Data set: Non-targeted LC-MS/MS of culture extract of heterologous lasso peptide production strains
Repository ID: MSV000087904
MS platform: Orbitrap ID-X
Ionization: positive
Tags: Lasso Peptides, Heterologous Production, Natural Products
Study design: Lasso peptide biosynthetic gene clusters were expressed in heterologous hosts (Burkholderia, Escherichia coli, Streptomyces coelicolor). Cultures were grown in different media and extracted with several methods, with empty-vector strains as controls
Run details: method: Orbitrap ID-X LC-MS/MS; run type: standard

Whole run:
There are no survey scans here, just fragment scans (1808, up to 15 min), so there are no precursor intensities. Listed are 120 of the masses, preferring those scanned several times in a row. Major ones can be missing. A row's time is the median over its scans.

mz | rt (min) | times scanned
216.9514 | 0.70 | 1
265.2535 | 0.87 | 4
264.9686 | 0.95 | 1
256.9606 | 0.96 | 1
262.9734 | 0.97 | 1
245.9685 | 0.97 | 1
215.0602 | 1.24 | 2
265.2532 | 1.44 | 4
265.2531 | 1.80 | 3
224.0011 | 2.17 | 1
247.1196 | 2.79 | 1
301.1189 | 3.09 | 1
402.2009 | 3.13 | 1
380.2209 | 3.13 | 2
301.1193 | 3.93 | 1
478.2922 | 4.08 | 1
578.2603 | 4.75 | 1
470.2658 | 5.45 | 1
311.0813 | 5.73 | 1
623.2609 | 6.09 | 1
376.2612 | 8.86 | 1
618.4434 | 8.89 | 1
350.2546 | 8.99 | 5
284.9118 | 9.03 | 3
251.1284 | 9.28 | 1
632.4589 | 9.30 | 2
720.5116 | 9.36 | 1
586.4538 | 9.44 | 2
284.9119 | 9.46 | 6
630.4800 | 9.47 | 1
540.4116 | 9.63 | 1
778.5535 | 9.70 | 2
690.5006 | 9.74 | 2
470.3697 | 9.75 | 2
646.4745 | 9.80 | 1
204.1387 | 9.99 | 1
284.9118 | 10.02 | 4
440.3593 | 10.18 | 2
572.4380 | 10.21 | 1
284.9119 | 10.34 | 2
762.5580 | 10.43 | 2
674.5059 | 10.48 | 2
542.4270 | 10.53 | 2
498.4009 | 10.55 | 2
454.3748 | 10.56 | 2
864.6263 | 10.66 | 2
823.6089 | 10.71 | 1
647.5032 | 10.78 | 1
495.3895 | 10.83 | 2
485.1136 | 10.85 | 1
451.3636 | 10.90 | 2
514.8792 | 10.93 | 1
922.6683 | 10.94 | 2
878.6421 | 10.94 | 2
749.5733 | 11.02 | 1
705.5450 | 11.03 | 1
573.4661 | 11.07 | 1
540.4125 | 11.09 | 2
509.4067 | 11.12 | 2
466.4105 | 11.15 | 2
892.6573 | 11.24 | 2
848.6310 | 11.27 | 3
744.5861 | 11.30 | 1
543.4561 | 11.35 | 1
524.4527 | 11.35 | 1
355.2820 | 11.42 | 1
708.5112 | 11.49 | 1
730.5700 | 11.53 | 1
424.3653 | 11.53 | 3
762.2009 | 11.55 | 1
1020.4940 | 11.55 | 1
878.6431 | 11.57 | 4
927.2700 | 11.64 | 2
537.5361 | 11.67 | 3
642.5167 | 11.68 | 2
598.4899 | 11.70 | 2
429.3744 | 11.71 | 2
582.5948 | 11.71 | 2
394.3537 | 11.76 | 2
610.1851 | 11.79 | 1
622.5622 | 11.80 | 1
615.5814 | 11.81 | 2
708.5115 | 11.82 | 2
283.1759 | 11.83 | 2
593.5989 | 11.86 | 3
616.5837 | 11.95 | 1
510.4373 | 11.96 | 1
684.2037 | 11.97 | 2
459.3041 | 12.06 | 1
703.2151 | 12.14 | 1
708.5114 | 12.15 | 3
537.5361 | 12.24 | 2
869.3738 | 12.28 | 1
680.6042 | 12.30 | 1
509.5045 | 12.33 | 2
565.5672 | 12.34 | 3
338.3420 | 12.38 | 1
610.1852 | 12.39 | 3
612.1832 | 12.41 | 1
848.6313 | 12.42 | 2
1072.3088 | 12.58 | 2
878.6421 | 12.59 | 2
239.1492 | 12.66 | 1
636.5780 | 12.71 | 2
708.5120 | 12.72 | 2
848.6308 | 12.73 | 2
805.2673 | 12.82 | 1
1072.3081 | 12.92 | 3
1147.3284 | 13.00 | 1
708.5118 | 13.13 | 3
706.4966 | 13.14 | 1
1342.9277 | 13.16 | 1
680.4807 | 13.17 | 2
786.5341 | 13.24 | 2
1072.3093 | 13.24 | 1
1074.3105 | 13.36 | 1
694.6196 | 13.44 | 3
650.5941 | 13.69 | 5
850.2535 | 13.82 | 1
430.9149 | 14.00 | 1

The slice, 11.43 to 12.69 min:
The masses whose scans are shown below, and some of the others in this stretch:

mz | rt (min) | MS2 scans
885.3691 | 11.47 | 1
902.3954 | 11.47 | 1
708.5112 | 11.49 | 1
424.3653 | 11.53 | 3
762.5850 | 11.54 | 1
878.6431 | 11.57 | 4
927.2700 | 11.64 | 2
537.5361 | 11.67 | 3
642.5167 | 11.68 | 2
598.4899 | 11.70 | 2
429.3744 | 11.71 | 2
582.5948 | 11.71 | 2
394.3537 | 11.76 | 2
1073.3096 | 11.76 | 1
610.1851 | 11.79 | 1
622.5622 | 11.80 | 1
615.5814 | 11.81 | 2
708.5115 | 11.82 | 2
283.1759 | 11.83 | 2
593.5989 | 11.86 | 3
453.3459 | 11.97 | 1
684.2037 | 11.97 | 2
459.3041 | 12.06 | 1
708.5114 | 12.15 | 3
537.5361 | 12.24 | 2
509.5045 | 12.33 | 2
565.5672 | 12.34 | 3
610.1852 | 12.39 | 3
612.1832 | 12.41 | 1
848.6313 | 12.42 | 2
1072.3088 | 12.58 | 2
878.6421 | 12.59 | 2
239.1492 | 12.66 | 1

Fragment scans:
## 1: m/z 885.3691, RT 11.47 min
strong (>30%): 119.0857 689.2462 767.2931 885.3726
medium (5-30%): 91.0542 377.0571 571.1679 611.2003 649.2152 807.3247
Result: Tentatively CC(C)(c1ccccc1)c1ccc(OP2(=O)OCC3(CO2)COP(=O)(Oc2ccc(C(C)(C)c4ccccc4)cc2C(C)(C)c2ccccc2)OC3)c(C(C)(C)c2ccccc2)c1 (C53H58O8P2, [M+H]+). Confidence 0.70.
Peak formulas, by exact mass: 91.0542 = C7H7+ | 119.0857 = C9H11+ | 377.0571 = C21H14O5P+ | 571.1679 = C36H28O5P+ | 611.2003 = C39H32O5P+ | 649.2152 = C42H34O5P+ | 807.3247 = C47H53O8P2+ (C6H6 lost) | 885.3726 = C53H59O8P2+ (precursor)
Structure candidates for C53H58O8P2 [M+H]+, most likely first: 70% CC(C)(c1ccccc1)c1ccc(OP2(=O)OCC3(CO2)COP(=O)(Oc2ccc(C(C)(C)c4ccccc4)cc2C(C)(C)c2ccccc2)OC3)c(C(C)(C)c2ccccc2)c1 | 30% something else

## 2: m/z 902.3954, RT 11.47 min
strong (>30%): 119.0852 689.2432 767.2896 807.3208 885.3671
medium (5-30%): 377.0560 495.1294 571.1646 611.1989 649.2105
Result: Comes out with scan 1, and the two masses fit one molecule, C53H58O8P2, as [M+H]+ there and [M+NH4]+ here. The ion is then C53H62NO8P2+.
Peak formulas, by exact mass: 119.0852 = C9H11+ | 689.2432 = C38H43O8P2+ | 767.2896 = C44H49O8P2+ | 807.3208 = C47H53O8P2+ (C6H9N lost) | 885.3671 = C53H59O8P2+ (NH3 lost)
Structure candidates for C53H58O8P2 [M+NH4]+, most likely first: 46% CC(C)(c1ccccc1)c1ccc(OP2(=O)OCC3(CO2)COP(=O)(Oc2ccc(C(C)(C)c4ccccc4)cc2C(C)(C)c2ccccc2)OC3)c(C(C)(C)c2ccccc2)c1 | 54% something else

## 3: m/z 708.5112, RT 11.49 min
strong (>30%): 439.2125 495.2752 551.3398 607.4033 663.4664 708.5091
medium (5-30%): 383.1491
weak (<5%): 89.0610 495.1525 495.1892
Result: Formula candidates: C46H66N3O3+, score 0.10.

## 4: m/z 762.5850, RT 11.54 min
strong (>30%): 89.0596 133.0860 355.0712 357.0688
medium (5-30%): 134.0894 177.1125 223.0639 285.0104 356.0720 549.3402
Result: Low-mass fragments fit 89.0596 C4H9O2+.

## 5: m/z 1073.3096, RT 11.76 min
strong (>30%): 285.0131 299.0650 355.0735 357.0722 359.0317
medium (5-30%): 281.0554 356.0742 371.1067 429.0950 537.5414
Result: Reads as siloxane background ion. Confidence 0.95.

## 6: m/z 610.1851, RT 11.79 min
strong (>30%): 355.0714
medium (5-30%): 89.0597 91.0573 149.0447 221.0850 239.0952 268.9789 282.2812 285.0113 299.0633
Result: Low-mass fragments fit 89.0597 C4H9O2+.

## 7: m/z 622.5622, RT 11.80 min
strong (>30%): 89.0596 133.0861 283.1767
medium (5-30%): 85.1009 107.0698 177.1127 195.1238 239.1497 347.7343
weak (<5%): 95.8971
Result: Best ion formula, uncertain: C35H76NO7+. Confidence 0.68.
Peak formulas, by exact mass: 85.1009 = C6H13+ | 107.0698 = C4H11O3+ | 239.1497 = C10H23O6+
Structure candidates for C35H72O7 [M+NH4]+, most likely first: 15% CCCCCCCCCCCCCOCCOCCOCCOCCOCCOCCOCCCCCCCCCC | 9% CCCCCCCCCCCCCCCCCCCCCCCOCCOCCOCCOCCOCCOCCO (in silico) | 76% something else

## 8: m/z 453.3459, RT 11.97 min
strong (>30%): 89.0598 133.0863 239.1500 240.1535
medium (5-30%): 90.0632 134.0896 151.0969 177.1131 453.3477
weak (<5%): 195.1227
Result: Low-mass fragments fit 89.0598 C4H9O2+.

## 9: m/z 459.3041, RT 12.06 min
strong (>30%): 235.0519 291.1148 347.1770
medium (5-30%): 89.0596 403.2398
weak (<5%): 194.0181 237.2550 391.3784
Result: C28H44O3P+; most likely C28H43O3P as [M+H]+. No structure assigned. Confidence 0.90. Class: Benzene and substituted derivatives.
Peak formulas, by exact mass: 235.0519 = C12H12O3P+ | 291.1148 = C16H20O3P+ | 347.1770 = C20H28O3P+ | 403.2398 = C24H36O3P+ (C4H8 lost)
Structure candidates for C28H43O3P [M+H]+, most likely first: 49% bis(2,4-ditert-butylphenyl) hydrogen phosphite, CC(C)(C)c1ccc(OP(O)Oc2ccc(C(C)(C)C)cc2C(C)(C)C)c(C(C)(C)C)c1 | 3% bis(3,5-ditert-butylphenyl) hydrogen phosphite, CC(C)(C)c1cc(OP(O)Oc2cc(C(C)(C)C)cc(C(C)(C)C)c2)cc(C(C)(C)C)c1 | 3% bis(3,4-ditert-butylphenyl) hydrogen phosphite, CC(C)(C)c1ccc(OP(O)Oc2ccc(C(C)(C)C)c(C(C)(C)C)c2)cc1C(C)(C)C | 45% something else

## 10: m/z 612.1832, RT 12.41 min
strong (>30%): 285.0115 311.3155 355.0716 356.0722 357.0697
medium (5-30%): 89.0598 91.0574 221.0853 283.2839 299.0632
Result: Low-mass fragments fit 89.0598 C4H9O2+.

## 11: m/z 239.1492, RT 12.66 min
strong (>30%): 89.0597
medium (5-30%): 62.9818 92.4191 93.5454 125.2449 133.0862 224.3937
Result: Ion formula C10H23O6+; adduct and structure open. Possibly formed in the source. Confidence 0.93.
Peak formulas, by exact mass: 89.0597 = C4H9O2+

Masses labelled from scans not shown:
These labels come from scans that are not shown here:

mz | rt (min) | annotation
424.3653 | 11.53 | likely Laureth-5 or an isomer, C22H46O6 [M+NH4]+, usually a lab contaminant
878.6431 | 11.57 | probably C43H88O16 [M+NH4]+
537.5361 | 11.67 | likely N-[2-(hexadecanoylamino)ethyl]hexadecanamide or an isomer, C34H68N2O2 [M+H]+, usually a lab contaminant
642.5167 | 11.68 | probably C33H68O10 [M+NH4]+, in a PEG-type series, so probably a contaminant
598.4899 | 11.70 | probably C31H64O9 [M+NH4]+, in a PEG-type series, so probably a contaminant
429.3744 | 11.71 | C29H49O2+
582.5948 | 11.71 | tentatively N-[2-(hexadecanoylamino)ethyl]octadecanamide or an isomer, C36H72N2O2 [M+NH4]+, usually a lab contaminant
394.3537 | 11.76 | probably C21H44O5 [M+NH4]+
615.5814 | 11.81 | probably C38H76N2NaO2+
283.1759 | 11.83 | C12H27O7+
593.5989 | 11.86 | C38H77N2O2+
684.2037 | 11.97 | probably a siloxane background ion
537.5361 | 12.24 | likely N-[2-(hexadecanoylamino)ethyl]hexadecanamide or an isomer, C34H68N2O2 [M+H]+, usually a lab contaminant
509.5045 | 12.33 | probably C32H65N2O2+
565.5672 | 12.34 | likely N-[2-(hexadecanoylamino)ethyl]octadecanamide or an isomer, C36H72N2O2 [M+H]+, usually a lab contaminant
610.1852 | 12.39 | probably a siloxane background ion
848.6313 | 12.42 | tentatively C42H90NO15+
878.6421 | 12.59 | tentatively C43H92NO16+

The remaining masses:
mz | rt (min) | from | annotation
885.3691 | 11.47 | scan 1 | tentatively CC(C)(c1ccccc1)c1ccc(OP2(=O)OCC3(CO2)COP(=O)(Oc2ccc(C(C)(C)c4ccccc4)cc2C(C)(C)c2ccccc2)OC3)c(C(C)(C)c2ccccc2)c1, C53H58O8P2 [M+H]+, usually a lab contaminant
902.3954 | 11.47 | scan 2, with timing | probably [M+NH4]+ of the molecule that gives 885.3691 (C53H58O8P2), usually a lab contaminant
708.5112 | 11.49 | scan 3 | unassigned
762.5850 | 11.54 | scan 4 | unassigned
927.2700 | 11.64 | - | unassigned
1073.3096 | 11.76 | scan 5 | probably a siloxane background ion
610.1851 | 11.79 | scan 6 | unassigned
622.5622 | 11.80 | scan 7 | tentatively C35H76NO7+
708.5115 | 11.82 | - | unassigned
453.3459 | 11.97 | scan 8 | unassigned
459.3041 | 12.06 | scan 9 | probably C28H43O3P [M+H]+
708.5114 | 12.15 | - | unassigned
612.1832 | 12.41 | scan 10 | unassigned
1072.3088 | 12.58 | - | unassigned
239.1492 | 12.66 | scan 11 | C10H23O6+

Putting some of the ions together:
- At 11.47 min, 2 masses probably come from one molecule, tentatively CC(C)(c1ccccc1)c1ccc(OP2(=O)OCC3(CO2)COP(=O)(Oc2ccc(C(C)(C)c4ccccc4)cc2C(C)(C)c2ccccc2)OC3)c(C(C)(C)c2ccccc2)c1 (C53H58O8P2), usually a lab contaminant: 885.3691 [M+H]+ and 902.3954 [M+NH4]+.